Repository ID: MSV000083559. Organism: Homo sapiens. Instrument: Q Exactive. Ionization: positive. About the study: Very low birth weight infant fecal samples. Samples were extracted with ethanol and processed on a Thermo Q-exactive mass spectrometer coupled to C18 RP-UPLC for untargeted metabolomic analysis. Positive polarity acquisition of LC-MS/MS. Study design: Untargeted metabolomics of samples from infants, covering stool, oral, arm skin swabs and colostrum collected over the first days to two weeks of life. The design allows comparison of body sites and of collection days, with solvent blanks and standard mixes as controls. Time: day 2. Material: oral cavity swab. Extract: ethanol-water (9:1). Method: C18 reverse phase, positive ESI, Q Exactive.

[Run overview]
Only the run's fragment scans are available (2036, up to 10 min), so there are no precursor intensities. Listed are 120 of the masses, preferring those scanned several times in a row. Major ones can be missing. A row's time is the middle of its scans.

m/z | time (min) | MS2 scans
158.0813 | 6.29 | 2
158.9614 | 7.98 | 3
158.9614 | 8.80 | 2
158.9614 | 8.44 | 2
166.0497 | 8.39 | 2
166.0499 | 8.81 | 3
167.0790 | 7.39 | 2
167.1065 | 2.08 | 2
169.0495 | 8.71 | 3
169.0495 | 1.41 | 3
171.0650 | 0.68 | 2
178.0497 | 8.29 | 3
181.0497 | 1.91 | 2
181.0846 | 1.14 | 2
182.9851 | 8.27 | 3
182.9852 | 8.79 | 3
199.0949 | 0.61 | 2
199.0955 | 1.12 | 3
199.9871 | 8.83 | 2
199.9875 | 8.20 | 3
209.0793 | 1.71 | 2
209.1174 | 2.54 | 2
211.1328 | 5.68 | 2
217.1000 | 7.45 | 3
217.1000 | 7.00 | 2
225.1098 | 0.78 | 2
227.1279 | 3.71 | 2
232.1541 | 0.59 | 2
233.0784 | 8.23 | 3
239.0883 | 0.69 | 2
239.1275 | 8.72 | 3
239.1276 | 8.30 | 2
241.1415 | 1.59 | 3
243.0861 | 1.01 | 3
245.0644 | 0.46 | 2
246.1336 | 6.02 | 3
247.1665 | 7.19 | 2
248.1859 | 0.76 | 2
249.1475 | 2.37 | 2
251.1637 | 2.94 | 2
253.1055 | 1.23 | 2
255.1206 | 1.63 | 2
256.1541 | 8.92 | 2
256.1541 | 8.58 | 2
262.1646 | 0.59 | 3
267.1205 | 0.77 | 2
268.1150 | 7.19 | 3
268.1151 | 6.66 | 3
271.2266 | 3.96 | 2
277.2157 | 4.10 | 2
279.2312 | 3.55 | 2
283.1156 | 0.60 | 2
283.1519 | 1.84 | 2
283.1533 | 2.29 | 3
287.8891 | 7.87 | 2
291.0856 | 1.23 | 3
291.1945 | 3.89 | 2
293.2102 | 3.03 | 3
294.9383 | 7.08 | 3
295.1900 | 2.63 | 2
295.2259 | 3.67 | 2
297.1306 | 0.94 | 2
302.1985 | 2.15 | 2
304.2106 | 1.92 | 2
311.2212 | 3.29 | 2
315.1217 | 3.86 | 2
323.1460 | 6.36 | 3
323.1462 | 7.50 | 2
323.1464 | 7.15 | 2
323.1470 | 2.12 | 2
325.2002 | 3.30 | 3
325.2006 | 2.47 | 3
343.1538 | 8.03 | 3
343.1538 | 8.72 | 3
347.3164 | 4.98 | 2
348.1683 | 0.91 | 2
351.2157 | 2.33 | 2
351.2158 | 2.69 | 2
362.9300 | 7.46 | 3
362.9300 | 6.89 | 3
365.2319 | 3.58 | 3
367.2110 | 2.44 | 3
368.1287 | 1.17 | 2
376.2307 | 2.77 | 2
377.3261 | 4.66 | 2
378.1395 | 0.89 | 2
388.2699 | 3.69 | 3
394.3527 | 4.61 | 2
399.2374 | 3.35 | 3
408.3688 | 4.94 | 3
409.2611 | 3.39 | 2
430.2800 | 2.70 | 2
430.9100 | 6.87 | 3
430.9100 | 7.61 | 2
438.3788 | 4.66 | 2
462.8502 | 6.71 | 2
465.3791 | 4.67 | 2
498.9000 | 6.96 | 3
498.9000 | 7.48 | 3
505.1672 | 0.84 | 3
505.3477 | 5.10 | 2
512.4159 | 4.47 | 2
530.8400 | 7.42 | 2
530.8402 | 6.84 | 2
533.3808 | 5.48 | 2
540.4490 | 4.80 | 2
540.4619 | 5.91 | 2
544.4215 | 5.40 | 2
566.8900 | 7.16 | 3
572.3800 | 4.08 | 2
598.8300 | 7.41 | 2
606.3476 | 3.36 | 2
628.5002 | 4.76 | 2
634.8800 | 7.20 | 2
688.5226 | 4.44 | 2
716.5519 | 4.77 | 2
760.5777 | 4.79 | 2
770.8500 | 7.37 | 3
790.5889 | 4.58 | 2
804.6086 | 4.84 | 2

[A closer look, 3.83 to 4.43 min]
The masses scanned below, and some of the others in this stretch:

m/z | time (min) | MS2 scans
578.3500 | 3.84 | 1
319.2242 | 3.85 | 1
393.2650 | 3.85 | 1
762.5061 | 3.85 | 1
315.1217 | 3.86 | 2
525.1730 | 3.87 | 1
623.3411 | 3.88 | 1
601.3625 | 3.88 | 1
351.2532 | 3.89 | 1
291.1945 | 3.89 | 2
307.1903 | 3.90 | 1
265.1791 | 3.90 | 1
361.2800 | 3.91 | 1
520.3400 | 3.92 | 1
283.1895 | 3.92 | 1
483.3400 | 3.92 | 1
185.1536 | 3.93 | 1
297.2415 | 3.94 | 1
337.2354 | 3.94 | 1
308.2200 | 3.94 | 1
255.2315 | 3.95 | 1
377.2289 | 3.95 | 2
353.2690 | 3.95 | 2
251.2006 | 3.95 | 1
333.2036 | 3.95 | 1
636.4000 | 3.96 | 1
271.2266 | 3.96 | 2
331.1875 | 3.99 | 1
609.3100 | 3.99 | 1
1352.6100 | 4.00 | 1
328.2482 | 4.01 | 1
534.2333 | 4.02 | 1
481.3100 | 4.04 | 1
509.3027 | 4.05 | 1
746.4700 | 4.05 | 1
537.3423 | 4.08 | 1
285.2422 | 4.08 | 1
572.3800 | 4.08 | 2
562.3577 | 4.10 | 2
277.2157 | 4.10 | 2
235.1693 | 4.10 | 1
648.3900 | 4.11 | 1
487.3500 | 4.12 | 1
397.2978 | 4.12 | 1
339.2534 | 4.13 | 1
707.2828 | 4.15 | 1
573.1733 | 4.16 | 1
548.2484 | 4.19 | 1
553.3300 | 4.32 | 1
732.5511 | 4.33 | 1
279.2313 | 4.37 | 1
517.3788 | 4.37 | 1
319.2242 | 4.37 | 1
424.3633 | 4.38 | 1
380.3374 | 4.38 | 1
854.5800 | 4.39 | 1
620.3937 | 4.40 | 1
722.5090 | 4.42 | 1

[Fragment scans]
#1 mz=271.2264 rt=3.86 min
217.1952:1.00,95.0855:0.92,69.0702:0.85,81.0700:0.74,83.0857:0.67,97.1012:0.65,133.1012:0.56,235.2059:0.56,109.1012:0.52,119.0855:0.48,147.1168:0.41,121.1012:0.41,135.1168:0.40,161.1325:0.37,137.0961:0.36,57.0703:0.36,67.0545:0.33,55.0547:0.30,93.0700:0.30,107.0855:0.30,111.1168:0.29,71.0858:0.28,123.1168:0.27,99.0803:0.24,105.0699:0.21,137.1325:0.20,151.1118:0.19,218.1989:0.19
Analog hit: 16-hydroxypalmitic acid | O=C(O)CCCCCCCCCCCCCCCO | [M+H]+ | delta -2.0157 | -H2. (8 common, 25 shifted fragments) So [M+H]+ of C16H30O3. Suggests two fewer hydrogens (one more ring or double bond). The scaffold is a hypothesis.
Peak assignments:
  55.0547 = C4H7+
  57.0703 = C4H9+
  67.0545 = C5H7+
  69.0702 = C5H9+
  71.0858 = C5H11+
  81.0700 = C6H9+ (C10H22O3 lost)
  83.0857 = C6H11+ (C10H20O3 lost)
  93.0700 = C7H9+
  95.0855 = C7H11+ (C9H20O3 lost)
  97.1012 = C7H13+ (C9H18O3 lost)
  99.0803 = C6H11O+ (C10H20O2 lost)
  105.0699 = C8H9+
  107.0855 = C8H11+
  109.1012 = C8H13+ (C8H18O3 lost)
  111.1168 = C8H15+ (C8H16O3 lost)
  119.0855 = C9H11+
  123.1168 = C9H15+ (C7H16O3 lost)
  135.1168 = C10H15+
  137.0961 = C9H13O+
  137.1325 = C10H17+ (C6H14O3 lost)
  147.1168 = C11H15+
  217.1952 = C16H25+ (3 H2O lost)
  235.2059 = C16H27O+ (2 H2O lost)

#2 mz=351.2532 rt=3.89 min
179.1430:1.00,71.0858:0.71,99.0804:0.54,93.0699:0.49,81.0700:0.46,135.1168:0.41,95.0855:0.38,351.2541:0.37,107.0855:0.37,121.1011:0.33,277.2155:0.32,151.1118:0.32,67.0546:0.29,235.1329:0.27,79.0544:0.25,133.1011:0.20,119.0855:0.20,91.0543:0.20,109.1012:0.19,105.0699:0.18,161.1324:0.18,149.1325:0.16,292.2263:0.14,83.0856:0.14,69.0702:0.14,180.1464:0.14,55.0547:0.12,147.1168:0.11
The ion is C21H35O4+.
Peak assignments:
  55.0547 = C4H7+
  67.0546 = C5H7+
  69.0702 = C5H9+
  71.0858 = C5H11+
  79.0544 = C6H7+
  81.0700 = C6H9+
  83.0856 = C6H11+
  91.0543 = C7H7+
  93.0699 = C7H9+
  95.0855 = C7H11+
  99.0804 = C6H11O+
  105.0699 = C8H9+
  107.0855 = C8H11+
  109.1012 = C8H13+
  119.0855 = C9H11+
  135.1168 = C10H15+
  147.1168 = C11H15+
  149.1325 = C11H17+
  151.1118 = C10H15O+
  161.1324 = C12H17+ (C9H18O4 lost)
  179.1430 = C12H19O+ (C9H16O3 lost)
  235.1329 = C14H19O3+ (C7H16O lost)
  277.2155 = C18H29O2+ (C3H6O2 lost)
  351.2541 = precursor

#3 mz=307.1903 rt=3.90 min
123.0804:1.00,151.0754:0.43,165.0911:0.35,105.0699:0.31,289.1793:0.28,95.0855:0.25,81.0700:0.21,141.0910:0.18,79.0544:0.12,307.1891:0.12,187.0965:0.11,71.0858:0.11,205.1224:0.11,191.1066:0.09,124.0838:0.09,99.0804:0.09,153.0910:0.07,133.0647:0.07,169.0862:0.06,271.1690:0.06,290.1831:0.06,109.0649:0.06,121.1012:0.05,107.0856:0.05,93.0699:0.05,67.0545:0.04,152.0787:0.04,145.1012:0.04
The ion is C18H27O4+.
Peak assignments:
  67.0545 = C5H7+
  71.0858 = C5H11+
  79.0544 = C6H7+
  81.0700 = C6H9+
  93.0699 = C7H9+
  95.0855 = C7H11+
  99.0804 = C6H11O+
  105.0699 = C8H9+
  107.0856 = C8H11+
  109.0649 = C7H9O+ (C11H18O3 lost)
  133.0647 = C9H9O+ (C9H18O3 lost)
  141.0910 = C8H13O2+ (C10H14O2 lost)
  145.1012 = C11H13+ (C7H14O4 lost)
  151.0754 = C9H11O2+ (C9H16O2 lost)
  153.0910 = C9H13O2+ (C9H14O2 lost)
  165.0911 = C10H13O2+ (C8H14O2 lost)
  169.0862 = C9H13O3+ (C9H14O lost)
  187.0965 = C9H15O4+ (C9H12 lost)
  191.1066 = C12H15O2+ (C6H12O2 lost)
  205.1224 = C13H17O2+ (C5H10O2 lost)
  271.1690 = C18H23O2+ (2 H2O lost)
  289.1793 = C18H25O3+ (H2O lost)
  307.1891 = precursor

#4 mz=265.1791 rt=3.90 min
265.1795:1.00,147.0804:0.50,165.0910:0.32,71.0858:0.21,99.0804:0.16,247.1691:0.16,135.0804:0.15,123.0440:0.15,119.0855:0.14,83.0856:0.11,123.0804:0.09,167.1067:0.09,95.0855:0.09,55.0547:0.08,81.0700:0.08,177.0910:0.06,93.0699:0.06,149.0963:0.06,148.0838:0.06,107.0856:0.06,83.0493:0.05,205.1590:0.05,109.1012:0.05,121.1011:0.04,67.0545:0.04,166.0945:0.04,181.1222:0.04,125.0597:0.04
The ion is C16H25O3+.
Peak assignments:
  55.0547 = C4H7+
  67.0545 = C5H7+ (C11H18O3 lost)
  71.0858 = C5H11+ (C11H14O3 lost)
  81.0700 = C6H9+ (C10H16O3 lost)
  83.0493 = C5H7O+ (C11H18O2 lost)
  83.0856 = C6H11+ (C10H14O3 lost)
  93.0699 = C7H9+ (C9H16O3 lost)
  95.0855 = C7H11+ (C9H14O3 lost)
  99.0804 = C6H11O+ (C10H14O2 lost)
  107.0856 = C8H11+ (C8H14O3 lost)
  109.1012 = C8H13+ (C8H12O3 lost)
  119.0855 = C9H11+ (C7H14O3 lost)
  123.0440 = C7H7O2+ (C9H18O lost)
  125.0597 = C7H9O2+ (C9H16O lost)
  147.0804 = C10H11O+ (C6H14O2 lost)
  149.0963 = C10H13O+ (C6H12O2 lost)
  165.0910 = C10H13O2+ (C6H12O lost)
  167.1067 = C10H15O2+ (C6H10O lost)
  177.0910 = C11H13O2+ (C5H12O lost)
  181.1222 = C11H17O2+ (C5H8O lost)
  205.1590 = C14H21O+ (C2H4O2 lost)
  247.1691 = C16H23O2+ (H2O lost)
  265.1795 = precursor

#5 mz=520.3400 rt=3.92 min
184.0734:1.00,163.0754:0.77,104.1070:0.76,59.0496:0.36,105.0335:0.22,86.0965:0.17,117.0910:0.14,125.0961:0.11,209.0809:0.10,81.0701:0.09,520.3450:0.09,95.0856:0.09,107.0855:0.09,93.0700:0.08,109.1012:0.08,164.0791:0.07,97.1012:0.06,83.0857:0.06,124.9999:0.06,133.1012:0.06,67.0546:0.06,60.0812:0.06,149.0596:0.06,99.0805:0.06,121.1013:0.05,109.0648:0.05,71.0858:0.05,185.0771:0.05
LPC 18:2, C26H50NO7P, [M+H]+; lysophosphatidylcholine by its class-specific fragments. The chain is known only by its carbons and double bonds.
Peak assignments:
  59.0496 = C3H7O+
  60.0812 = C3H10N+
  67.0546 = C5H7+
  71.0858 = C5H11+
  81.0701 = C6H9+
  83.0857 = C6H11+
  86.0965 = C5H12N+
  93.0700 = C7H9+
  95.0856 = C7H11+
  97.1012 = C7H13+
  99.0805 = C6H11O+
  104.1070 = C5H14NO+
  105.0335 = C7H5O+
  107.0855 = C8H11+
  109.0648 = C7H9O+
  109.1012 = C8H13+
  117.0910 = C6H13O2+
  124.9999 = C2H6O4P+
  149.0596 = C9H9O2+
  163.0754 = C10H11O2+
  184.0734 = C5H15NO4P+
  209.0809 = C11H13O4+
  520.3450 = precursor

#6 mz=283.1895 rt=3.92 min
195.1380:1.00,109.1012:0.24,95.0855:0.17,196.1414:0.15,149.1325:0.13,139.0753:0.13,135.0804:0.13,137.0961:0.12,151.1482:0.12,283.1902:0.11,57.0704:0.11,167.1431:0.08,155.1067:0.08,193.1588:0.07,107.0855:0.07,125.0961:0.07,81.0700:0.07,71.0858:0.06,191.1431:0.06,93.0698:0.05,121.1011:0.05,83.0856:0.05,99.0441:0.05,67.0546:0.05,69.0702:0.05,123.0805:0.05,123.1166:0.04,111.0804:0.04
Ion C16H27O4+, likely [M+H]+ of C16H26O4; structure open.
Peak assignments:
  57.0704 = C4H9+
  67.0546 = C5H7+
  69.0702 = C5H9+
  71.0858 = C5H11+
  81.0700 = C6H9+
  83.0856 = C6H11+
  93.0698 = C7H9+ (C9H18O4 lost)
  95.0855 = C7H11+ (C9H16O4 lost)
  99.0441 = C5H7O2+ (C11H20O2 lost)
  107.0855 = C8H11+ (C8H16O4 lost)
  109.1012 = C8H13+ (C8H14O4 lost)
  111.0804 = C7H11O+ (C9H16O3 lost)
  123.1166 = C9H15+ (C7H12O4 lost)
  137.0961 = C9H13O+ (C7H14O3 lost)
  139.0753 = C8H11O2+ (C8H16O2 lost)
  149.1325 = C11H17+ (C5H10O4 lost)
  151.1482 = C11H19+ (C5H8O4 lost)
  155.1067 = C9H15O2+ (C7H12O2 lost)
  167.1431 = C11H19O+ (C5H8O3 lost)
  191.1431 = C13H19O+ (C3H8O3 lost)
  193.1588 = C13H21O+ (C3H6O3 lost)
  195.1380 = C12H19O2+ (C4H8O2 lost)
  283.1902 = precursor

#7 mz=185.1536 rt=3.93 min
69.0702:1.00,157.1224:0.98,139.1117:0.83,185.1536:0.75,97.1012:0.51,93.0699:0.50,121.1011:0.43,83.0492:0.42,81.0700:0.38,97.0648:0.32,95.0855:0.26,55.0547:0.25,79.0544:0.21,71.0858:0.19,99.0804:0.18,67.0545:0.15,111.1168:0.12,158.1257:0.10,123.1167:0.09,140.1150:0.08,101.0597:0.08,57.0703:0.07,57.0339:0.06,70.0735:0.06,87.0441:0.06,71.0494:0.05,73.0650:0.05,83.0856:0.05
The ion is C11H21O2+.
Peak assignments:
  55.0547 = C4H7+ (C7H14O2 lost)
  57.0339 = C3H5O+ (C8H16O lost)
  57.0703 = C4H9+ (C7H12O2 lost)
  67.0545 = C5H7+ (C6H14O2 lost)
  69.0702 = C5H9+ (C6H12O2 lost)
  71.0494 = C4H7O+ (C7H14O lost)
  71.0858 = C5H11+ (C6H10O2 lost)
  73.0650 = C4H9O+ (C7H12O lost)
  79.0544 = C6H7+
  81.0700 = C6H9+ (C5H12O2 lost)
  83.0492 = C5H7O+ (C6H14O lost)
  83.0856 = C6H11+ (C5H10O2 lost)
  87.0441 = C4H7O2+ (C7H14 lost)
  93.0699 = C7H9+
  95.0855 = C7H11+ (C4H10O2 lost)
  97.0648 = C6H9O+ (C5H12O lost)
  97.1012 = C7H13+ (C4H8O2 lost)
  99.0804 = C6H11O+ (C5H10O lost)
  101.0597 = C5H9O2+ (C6H12 lost)
  111.1168 = C8H15+ (C3H6O2 lost)
  123.1167 = C9H15+ (C2H6O2 lost)
  139.1117 = C9H15O+ (C2H6O lost)
  157.1224 = C9H17O2+ (C2H4 lost)
  185.1536 = precursor

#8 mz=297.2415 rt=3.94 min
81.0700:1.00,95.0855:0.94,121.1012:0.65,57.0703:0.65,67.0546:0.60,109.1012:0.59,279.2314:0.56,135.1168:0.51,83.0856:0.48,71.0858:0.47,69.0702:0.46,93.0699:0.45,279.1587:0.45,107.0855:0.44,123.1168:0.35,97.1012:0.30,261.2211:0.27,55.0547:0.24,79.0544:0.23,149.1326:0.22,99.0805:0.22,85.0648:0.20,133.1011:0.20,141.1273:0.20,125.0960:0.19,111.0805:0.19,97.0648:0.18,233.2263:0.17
The ion is C18H33O3+.
Peak assignments:
  55.0547 = C4H7+
  57.0703 = C4H9+
  67.0546 = C5H7+
  69.0702 = C5H9+
  71.0858 = C5H11+
  79.0544 = C6H7+
  81.0700 = C6H9+
  83.0856 = C6H11+
  85.0648 = C5H9O+
  93.0699 = C7H9+
  95.0855 = C7H11+
  97.0648 = C6H9O+
  97.1012 = C7H13+
  99.0805 = C6H11O+ (C12H22O2 lost)
  107.0855 = C8H11+ (C10H22O3 lost)
  109.1012 = C8H13+ (C10H20O3 lost)
  111.0805 = C7H11O+ (C11H22O2 lost)
  123.1168 = C9H15+ (C9H18O3 lost)
  135.1168 = C10H15+ (C8H18O3 lost)
  141.1273 = C9H17O+ (C9H16O2 lost)
  149.1326 = C11H17+ (C7H16O3 lost)
  233.2263 = C17H29+ (CH2O2 + H2O lost)
  261.2211 = C18H29O+ (2 H2O lost)
  279.2314 = C18H31O2+ (H2O lost)

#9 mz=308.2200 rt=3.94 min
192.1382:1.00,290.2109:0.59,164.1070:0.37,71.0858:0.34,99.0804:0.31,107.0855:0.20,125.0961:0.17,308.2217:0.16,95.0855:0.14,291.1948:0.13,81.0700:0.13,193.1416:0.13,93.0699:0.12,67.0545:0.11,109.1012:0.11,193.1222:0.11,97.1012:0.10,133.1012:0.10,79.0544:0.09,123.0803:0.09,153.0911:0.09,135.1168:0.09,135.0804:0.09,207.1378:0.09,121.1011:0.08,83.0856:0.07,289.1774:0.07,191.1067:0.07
Ion C18H30NO3+, likely [M+H]+ of C18H29NO3; structure open.
Peak assignments:
  67.0545 = C5H7+
  71.0858 = C5H11+
  79.0544 = C6H7+
  81.0700 = C6H9+
  83.0856 = C6H11+
  93.0699 = C7H9+
  95.0855 = C7H11+
  97.1012 = C7H13+
  99.0804 = C6H11O+
  107.0855 = C8H11+
  109.1012 = C8H13+ (C10H17NO3 lost)
  135.1168 = C10H15+ (C8H15NO3 lost)
  153.0911 = C9H13O2+ (C9H17NO lost)
  164.1070 = C10H14NO+ (C8H16O2 lost)
  191.1067 = C12H15O2+ (C6H15NO lost)
  192.1382 = C12H18NO+ (C6H12O2 lost)
  193.1222 = C12H17O2+ (C6H13NO lost)
  207.1378 = C13H19O2+ (C5H11NO lost)
  290.2109 = C18H28NO2+ (H2O lost)
  291.1948 = C18H27O3+ (NH3 lost)
  308.2217 = precursor

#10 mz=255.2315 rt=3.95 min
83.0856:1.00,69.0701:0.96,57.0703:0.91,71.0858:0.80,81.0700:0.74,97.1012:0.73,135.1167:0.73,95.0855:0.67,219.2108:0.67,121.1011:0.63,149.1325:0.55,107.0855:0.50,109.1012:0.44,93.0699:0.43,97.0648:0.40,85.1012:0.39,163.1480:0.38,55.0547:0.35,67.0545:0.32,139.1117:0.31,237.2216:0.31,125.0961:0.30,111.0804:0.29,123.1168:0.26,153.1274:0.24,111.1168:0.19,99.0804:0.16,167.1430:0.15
The ion is C16H31O2+. Likely class: Fatty Acyls.
Peak assignments:
  55.0547 = C4H7+
  57.0703 = C4H9+ (C12H22O2 lost)
  67.0545 = C5H7+ (C11H24O2 lost)
  69.0701 = C5H9+ (C11H22O2 lost)
  71.0858 = C5H11+ (C11H20O2 lost)
  81.0700 = C6H9+ (C10H22O2 lost)
  83.0856 = C6H11+ (C10H20O2 lost)
  85.1012 = C6H13+ (C10H18O2 lost)
  93.0699 = C7H9+
  95.0855 = C7H11+ (C9H20O2 lost)
  97.0648 = C6H9O+ (C10H22O lost)
  97.1012 = C7H13+ (C9H18O2 lost)
  99.0804 = C6H11O+ (C10H20O lost)
  107.0855 = C8H11+
  109.1012 = C8H13+ (C8H18O2 lost)
  111.0804 = C7H11O+ (C9H20O lost)
  111.1168 = C8H15+ (C8H16O2 lost)
  123.1168 = C9H15+ (C7H16O2 lost)
  135.1167 = C10H15+
  139.1117 = C9H15O+ (C7H16O lost)
  153.1274 = C10H17O+ (C6H14O lost)
  167.1430 = C11H19O+ (C5H12O lost)
  219.2108 = C16H27+ (2 H2O lost)
  237.2216 = C16H29O+ (H2O lost)

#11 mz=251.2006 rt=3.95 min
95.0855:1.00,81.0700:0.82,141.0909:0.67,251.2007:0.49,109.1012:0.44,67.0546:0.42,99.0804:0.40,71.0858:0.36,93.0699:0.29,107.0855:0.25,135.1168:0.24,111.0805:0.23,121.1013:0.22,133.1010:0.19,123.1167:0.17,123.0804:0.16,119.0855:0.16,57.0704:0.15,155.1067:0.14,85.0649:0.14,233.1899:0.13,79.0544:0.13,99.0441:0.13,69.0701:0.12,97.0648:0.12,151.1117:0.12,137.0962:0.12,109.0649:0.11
The ion is C16H27O2+.
Peak assignments:
  57.0704 = C4H9+ (C12H18O2 lost)
  67.0546 = C5H7+ (C11H20O2 lost)
  69.0701 = C5H9+ (C11H18O2 lost)
  71.0858 = C5H11+ (C11H16O2 lost)
  79.0544 = C6H7+ (C10H20O2 lost)
  81.0700 = C6H9+ (C10H18O2 lost)
  85.0649 = C5H9O+ (C11H18O lost)
  93.0699 = C7H9+ (C9H18O2 lost)
  95.0855 = C7H11+ (C9H16O2 lost)
  97.0648 = C6H9O+ (C10H18O lost)
  99.0441 = C5H7O2+ (C11H20 lost)
  99.0804 = C6H11O+ (C10H16O lost)
  107.0855 = C8H11+ (C8H16O2 lost)
  109.0649 = C7H9O+ (C9H18O lost)
  109.1012 = C8H13+ (C8H14O2 lost)
  111.0805 = C7H11O+ (C9H16O lost)
  119.0855 = C9H11+ (C7H16O2 lost)
  123.1167 = C9H15+ (C7H12O2 lost)
  135.1168 = C10H15+ (C6H12O2 lost)
  137.0962 = C9H13O+ (C7H14O lost)
  141.0909 = C8H13O2+ (C8H14 lost)
  151.1117 = C10H15O+ (C6H12O lost)
  155.1067 = C9H15O2+ (C7H12 lost)
  233.1899 = C16H25O+ (H2O lost)
  251.2007 = precursor

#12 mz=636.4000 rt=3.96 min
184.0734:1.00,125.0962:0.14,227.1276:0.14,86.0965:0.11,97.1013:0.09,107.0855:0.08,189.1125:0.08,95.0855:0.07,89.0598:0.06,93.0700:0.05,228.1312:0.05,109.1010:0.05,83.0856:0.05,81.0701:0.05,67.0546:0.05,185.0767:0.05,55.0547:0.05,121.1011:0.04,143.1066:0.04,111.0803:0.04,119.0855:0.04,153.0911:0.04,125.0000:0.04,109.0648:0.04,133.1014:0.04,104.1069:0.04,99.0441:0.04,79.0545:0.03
By mass alone: 107.0855 C8H11+, 97.1013 C7H13+, 95.0855 C7H11+, 93.0700 C7H9+, 89.0598 C4H9O2+, 86.0965 C5H12N+.

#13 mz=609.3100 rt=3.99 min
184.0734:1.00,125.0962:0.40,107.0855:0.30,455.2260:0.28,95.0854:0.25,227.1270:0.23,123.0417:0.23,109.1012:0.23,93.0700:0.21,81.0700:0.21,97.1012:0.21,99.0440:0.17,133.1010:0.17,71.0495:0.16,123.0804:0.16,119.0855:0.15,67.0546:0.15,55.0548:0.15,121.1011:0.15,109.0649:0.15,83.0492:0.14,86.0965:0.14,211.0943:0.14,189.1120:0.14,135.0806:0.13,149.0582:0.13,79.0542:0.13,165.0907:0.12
By mass alone: 119.0855 C9H11+, 109.1012 C8H13+, 107.0855 C8H11+, 97.1012 C7H13+, 95.0854 C7H11+, 93.0700 C7H9+, 86.0965 C5H12N+, 81.0700 C6H9+, 79.0542 C6H7+, 71.0495 C4H7O+, 67.0546 C5H7+, 55.0548 C4H7+.

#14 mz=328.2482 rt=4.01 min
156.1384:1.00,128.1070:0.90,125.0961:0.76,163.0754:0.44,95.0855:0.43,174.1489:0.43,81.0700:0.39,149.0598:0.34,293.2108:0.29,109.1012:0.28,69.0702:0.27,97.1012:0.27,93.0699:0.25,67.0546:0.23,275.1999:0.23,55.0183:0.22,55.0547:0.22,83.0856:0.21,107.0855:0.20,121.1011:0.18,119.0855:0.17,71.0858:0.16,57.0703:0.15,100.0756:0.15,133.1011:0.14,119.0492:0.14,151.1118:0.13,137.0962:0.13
The ion is C18H34NO4+.
Peak assignments:
  55.0183 = C3H3O+
  55.0547 = C4H7+
  57.0703 = C4H9+
  67.0546 = C5H7+
  69.0702 = C5H9+
  71.0858 = C5H11+
  81.0700 = C6H9+
  83.0856 = C6H11+
  93.0699 = C7H9+
  95.0855 = C7H11+
  97.1012 = C7H13+
  107.0855 = C8H11+
  109.1012 = C8H13+
  119.0492 = C8H7O+
  119.0855 = C9H11+
  137.0962 = C9H13O+ (C9H21NO3 lost)
  149.0598 = C9H9O2+
  151.1118 = C10H15O+ (C8H19NO3 lost)
  156.1384 = C9H18NO+ (C9H16O3 lost)
  163.0754 = C10H11O2+
  174.1489 = C9H20NO2+ (C9H14O2 lost)
  275.1999 = C18H27O2+ (2 H2O + NH3 lost)
  293.2108 = C18H29O3+ (H2O + NH3 lost)

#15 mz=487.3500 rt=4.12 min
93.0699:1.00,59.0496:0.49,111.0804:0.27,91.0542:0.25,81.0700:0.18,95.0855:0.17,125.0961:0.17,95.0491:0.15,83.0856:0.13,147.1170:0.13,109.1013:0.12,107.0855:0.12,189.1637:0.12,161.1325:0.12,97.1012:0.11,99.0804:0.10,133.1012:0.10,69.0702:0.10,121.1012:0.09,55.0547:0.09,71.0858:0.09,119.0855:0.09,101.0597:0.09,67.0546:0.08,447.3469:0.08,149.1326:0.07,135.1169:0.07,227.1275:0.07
Tentative composition C29H47N2O4+. This ion alone may not settle the call.
Peak assignments:
  55.0547 = C4H7+
  59.0496 = C3H7O+
  67.0546 = C5H7+
  69.0702 = C5H9+
  71.0858 = C5H11+
  81.0700 = C6H9+
  83.0856 = C6H11+
  91.0542 = C7H7+
  93.0699 = C7H9+
  95.0491 = C6H7O+
  95.0855 = C7H11+
  97.1012 = C7H13+
  99.0804 = C6H11O+
  101.0597 = C5H9O2+
  107.0855 = C8H11+
  109.1013 = C8H13+
  111.0804 = C7H11O+
  119.0855 = C9H11+
  135.1169 = C10H15+
  147.1170 = C11H15+
  149.1326 = C11H17+
  161.1325 = C12H17+
  189.1637 = C14H21+
  227.1275 = C12H19O4+
  447.3469 = C28H47O4+ (CN2 lost)

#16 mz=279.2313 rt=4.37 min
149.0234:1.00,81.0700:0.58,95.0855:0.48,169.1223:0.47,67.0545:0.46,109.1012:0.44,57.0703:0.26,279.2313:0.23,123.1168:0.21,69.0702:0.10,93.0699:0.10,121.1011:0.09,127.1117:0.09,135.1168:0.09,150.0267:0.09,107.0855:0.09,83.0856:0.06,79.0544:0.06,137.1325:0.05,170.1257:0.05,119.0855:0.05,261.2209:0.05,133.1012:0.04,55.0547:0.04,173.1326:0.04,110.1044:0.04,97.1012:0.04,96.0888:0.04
The ion is C18H31O2+. Likely class: Fatty Acyls.
Peak assignments:
  55.0547 = C4H7+
  57.0703 = C4H9+
  67.0545 = C5H7+
  69.0702 = C5H9+
  79.0544 = C6H7+
  81.0700 = C6H9+ (C12H22O2 lost)
  83.0856 = C6H11+ (C12H20O2 lost)
  93.0699 = C7H9+ (C11H22O2 lost)
  95.0855 = C7H11+ (C11H20O2 lost)
  107.0855 = C8H11+ (C10H20O2 lost)
  109.1012 = C8H13+ (C10H18O2 lost)
  119.0855 = C9H11+ (C9H20O2 lost)
  123.1168 = C9H15+ (C9H16O2 lost)
  127.1117 = C8H15O+ (C10H16O lost)
  135.1168 = C10H15+ (C8H16O2 lost)
  137.1325 = C10H17+ (C8H14O2 lost)
  169.1223 = C10H17O2+ (C8H14 lost)
  261.2209 = C18H29O+ (H2O lost)
  279.2313 = precursor

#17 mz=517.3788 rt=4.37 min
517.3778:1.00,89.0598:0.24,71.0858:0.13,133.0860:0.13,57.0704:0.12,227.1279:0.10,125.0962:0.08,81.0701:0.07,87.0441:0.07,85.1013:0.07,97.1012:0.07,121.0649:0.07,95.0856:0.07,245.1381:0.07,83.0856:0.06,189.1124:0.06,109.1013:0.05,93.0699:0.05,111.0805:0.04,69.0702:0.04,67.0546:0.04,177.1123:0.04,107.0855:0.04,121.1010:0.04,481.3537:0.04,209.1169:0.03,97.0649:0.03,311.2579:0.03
By mass alone: 109.1013 C8H13+, 107.0855 C8H11+, 97.1012 C7H13+, 95.0856 C7H11+, 93.0699 C7H9+, 89.0598 C4H9O2+, 87.0441 C4H7O2+, 85.1013 C6H13+, 83.0856 C6H11+, 81.0701 C6H9+, 71.0858 C5H11+, 69.0702 C5H9+, 67.0546 C5H7+, 57.0704 C4H9+. Often a marker: 89.0598 (polyethylene glycol unit); isomers are possible.

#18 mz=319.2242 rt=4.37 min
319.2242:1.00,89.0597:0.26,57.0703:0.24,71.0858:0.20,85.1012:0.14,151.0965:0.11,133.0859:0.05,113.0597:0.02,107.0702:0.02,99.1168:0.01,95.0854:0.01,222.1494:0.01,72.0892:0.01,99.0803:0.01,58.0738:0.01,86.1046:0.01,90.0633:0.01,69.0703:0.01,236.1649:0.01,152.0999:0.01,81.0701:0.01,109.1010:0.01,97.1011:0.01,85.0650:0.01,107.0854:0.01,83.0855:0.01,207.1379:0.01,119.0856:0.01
A weak lead: FA 18:2;O, C18H32O3, [M+Na]+. This ion alone may not settle the call.
Peak assignments:
  57.0703 = C4H9+
  71.0858 = C5H11+
  85.1012 = C6H13+
  95.0854 = C7H11+
  99.0803 = C6H11O+
  99.1168 = C7H15+
  107.0702 = C4H11O3+
  113.0597 = C6H9O2+
  319.2242 = precursor

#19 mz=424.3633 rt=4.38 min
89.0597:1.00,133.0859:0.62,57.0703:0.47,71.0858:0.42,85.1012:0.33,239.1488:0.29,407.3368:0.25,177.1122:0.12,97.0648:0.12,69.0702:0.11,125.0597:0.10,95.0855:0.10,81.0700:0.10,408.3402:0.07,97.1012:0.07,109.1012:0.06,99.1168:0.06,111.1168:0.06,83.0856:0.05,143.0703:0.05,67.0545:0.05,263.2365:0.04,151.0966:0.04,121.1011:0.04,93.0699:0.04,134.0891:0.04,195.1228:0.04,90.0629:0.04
[M+NH4]+ of C22H46O6; a weak lead is Laureth-5, CCCCCCCCCCCCOCCOCCOCCOCCOCCO or something close to it. Likely class: Organooxygen compounds.
Peak assignments:
  57.0703 = C4H9+
  67.0545 = C5H7+
  69.0702 = C5H9+
  71.0858 = C5H11+
  81.0700 = C6H9+
  83.0856 = C6H11+
  85.1012 = C6H13+
  95.0855 = C7H11+
  97.0648 = C6H9O+
  97.1012 = C7H13+
  99.1168 = C7H15+
  109.1012 = C8H13+
  111.1168 = C8H15+
  125.0597 = C7H9O2+
  143.0703 = C7H11O3+
  239.1488 = C10H23O6+ (C12H27N lost)
  407.3368 = C22H47O6+ (NH3 lost)

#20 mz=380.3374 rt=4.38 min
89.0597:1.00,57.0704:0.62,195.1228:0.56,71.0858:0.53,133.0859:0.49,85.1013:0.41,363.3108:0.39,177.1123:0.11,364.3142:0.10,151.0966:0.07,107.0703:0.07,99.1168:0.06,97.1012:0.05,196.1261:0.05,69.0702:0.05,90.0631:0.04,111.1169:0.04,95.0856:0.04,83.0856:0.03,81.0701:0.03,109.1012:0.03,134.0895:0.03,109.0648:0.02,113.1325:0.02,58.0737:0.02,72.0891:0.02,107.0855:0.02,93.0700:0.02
Likely 3,6,9,12-Tetraoxatetracosan-1-ol, CCCCCCCCCCCCOCCOCCOCCOCCO or a close isomer (C20H42O5, [M+NH4]+). Likely class: Organooxygen compounds.
Peak assignments:
  57.0704 = C4H9+
  69.0702 = C5H9+
  71.0858 = C5H11+
  85.1013 = C6H13+
  97.1012 = C7H13+
  99.1168 = C7H15+
  107.0703 = C4H11O3+
  151.0966 = C6H15O4+
  195.1228 = C8H19O5+ (C12H27N lost)
  363.3108 = C20H43O5+ (NH3 lost)

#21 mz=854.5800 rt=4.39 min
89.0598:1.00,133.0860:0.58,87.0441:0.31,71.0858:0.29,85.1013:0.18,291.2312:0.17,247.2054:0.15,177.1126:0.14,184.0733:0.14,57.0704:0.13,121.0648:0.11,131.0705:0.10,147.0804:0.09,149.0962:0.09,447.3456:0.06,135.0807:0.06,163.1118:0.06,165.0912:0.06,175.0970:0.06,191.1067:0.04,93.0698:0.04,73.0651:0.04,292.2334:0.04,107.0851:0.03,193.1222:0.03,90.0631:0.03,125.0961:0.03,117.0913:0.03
[M+NH4]+ of C43H80O15; a weak lead is CCCCCCCCCc1ccc(OCCOCCOCCOCCOCCOCCOCCOCCOCCOCCOCCOCCOCCOCCO)cc1 or something close to it. Likely class: Phenol ethers.
Peak assignments:
  57.0704 = C4H9+
  71.0858 = C5H11+
  85.1013 = C6H13+
  87.0441 = C4H7O2+
  89.0598 = C4H9O2+
  121.0648 = C8H9O+
  131.0705 = C6H11O3+
  147.0804 = C10H11O+
  149.0962 = C10H13O+
  163.1118 = C11H15O+
  165.0912 = C10H13O2+
  175.0970 = C8H15O4+
  177.1126 = C8H17O4+
  191.1067 = C12H15O2+
  247.2054 = C17H27O+
  291.2312 = C19H31O2+
  447.3456 = C28H47O4+
Possible structures for C43H80O15 [M+NH4]+ (probability):
  0.33 CCCCCCCCCc1ccc(OCCOCCOCCOCCOCCOCCOCCOCCOCCOCCOCCOCCOCCOCCO)cc1
  0.06 CCC(C)CCC(CC)c1ccc(OCCOCCOCCOCCOCCOCCOCCOCCOCCOCCOCCOCCOCCOCCO)cc1
  0.04 CCCCCCC(C)(C)c1ccc(OCCOCCOCCOCCOCCOCCOCCOCCOCCOCCOCCOCCOCCOCCO)cc1
  0.57 not listed

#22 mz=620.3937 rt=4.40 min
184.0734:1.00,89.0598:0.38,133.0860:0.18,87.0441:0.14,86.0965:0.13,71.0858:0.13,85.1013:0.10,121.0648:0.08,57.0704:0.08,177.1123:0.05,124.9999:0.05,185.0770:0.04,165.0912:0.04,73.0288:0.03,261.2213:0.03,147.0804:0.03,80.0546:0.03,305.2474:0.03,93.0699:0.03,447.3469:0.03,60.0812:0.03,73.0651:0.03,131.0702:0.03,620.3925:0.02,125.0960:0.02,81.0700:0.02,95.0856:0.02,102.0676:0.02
Tentative composition C31H59NO9P+.
Peak assignments:
  57.0704 = C4H9+
  71.0858 = C5H11+
  85.1013 = C6H13+
  86.0965 = C5H12N+
  87.0441 = C4H7O2+
  121.0648 = C8H9O+
  124.9999 = C2H6O4P+
  165.0912 = C10H13O2+
  184.0734 = C5H15NO4P+
  620.3925 = precursor

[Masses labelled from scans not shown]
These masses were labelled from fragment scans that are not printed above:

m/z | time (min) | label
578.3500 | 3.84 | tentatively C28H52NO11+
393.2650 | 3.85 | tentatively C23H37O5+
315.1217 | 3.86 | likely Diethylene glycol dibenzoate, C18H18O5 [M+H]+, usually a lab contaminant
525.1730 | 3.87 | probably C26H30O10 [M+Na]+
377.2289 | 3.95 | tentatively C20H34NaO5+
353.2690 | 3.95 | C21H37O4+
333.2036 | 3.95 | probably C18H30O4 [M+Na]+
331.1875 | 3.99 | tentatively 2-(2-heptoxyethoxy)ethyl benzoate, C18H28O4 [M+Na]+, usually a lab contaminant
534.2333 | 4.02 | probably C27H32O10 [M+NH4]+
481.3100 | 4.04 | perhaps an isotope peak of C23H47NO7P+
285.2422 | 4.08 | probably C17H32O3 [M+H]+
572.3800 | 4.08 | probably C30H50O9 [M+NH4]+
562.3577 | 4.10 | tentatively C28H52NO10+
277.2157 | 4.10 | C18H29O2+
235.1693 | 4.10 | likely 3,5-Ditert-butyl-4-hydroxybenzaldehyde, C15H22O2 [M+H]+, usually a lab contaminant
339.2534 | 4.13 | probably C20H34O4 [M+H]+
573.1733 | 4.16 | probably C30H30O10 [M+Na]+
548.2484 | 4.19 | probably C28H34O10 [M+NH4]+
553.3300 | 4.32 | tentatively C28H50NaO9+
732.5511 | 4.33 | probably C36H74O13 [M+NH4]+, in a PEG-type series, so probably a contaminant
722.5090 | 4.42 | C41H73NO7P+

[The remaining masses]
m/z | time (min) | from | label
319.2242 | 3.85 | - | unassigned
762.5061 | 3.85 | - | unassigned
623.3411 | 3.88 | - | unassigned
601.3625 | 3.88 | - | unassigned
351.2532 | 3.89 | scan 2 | C21H35O4+
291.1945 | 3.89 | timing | probably [M+H-NH3]+ of the molecule that gives 308.2200 (C18H29NO3)
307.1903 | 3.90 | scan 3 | C18H27O4+
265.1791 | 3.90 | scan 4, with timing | probably [M+H-H2O]+ of the molecule that gives 283.1895 (C16H26O4)
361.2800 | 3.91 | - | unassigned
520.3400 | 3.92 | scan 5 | LPC 18:2, C26H50NO7P [M+H]+
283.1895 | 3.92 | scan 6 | probably C16H26O4 [M+H]+
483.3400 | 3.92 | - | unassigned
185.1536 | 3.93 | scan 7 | C11H21O2+
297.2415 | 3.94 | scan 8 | C18H33O3+
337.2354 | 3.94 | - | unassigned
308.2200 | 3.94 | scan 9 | probably C18H29NO3 [M+H]+
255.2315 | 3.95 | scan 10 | C16H31O2+
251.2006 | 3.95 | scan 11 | C16H27O2+
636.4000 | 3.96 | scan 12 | unassigned
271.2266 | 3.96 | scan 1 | probably C16H30O3 [M+H]+
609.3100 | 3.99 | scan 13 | unassigned
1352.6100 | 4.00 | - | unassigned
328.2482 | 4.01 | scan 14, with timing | probably [M+NH4]+ of the molecule that gives 333.2036 (C18H30O4)
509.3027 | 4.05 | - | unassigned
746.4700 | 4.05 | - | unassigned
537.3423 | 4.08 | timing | probably [M+H-H2O]+ of the molecule that gives 572.3800 (C30H50O9)
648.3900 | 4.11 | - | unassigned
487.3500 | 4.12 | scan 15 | tentatively C29H47N2O4+
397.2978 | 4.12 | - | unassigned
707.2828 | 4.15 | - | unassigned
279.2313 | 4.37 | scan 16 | C18H31O2+
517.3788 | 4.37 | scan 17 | unassigned
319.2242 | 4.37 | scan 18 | tentatively FA 18:2;O, C18H32O3 [M+Na]+
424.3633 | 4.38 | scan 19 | tentatively Laureth-5 or an isomer, C22H46O6 [M+NH4]+, usually a lab contaminant
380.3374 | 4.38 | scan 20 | likely 3,6,9,12-Tetraoxatetracosan-1-ol or an isomer, C20H42O5 [M+NH4]+, usually a lab contaminant
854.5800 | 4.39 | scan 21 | tentatively CCCCCCCCCc1ccc(OCCOCCOCCOCCOCCOCCOCCOCCOCCOCCOCCOCCOCCOCCO)cc1 or an isomer, C43H80O15 [M+NH4]+, usually a lab contaminant
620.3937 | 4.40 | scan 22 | tentatively C31H59NO9P+

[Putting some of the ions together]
- At 3.92 min, 2 masses probably come from one molecule, C16H26O4: 283.1895 [M+H]+ and 265.1791 [M+H-H2O]+.
- At 3.94 min, 2 masses probably come from one molecule, C18H29NO3: 308.2200 [M+H]+ and 291.1945 [M+H-NH3]+.
- At 3.95 min, 2 masses probably come from one molecule, C18H30O4: 333.2036 [M+Na]+ and 328.2482 [M+NH4]+.
- At 4.08 min, 2 masses probably come from one molecule, C30H50O9: 572.3800 [M+NH4]+ and 537.3423 [M+H-H2O]+.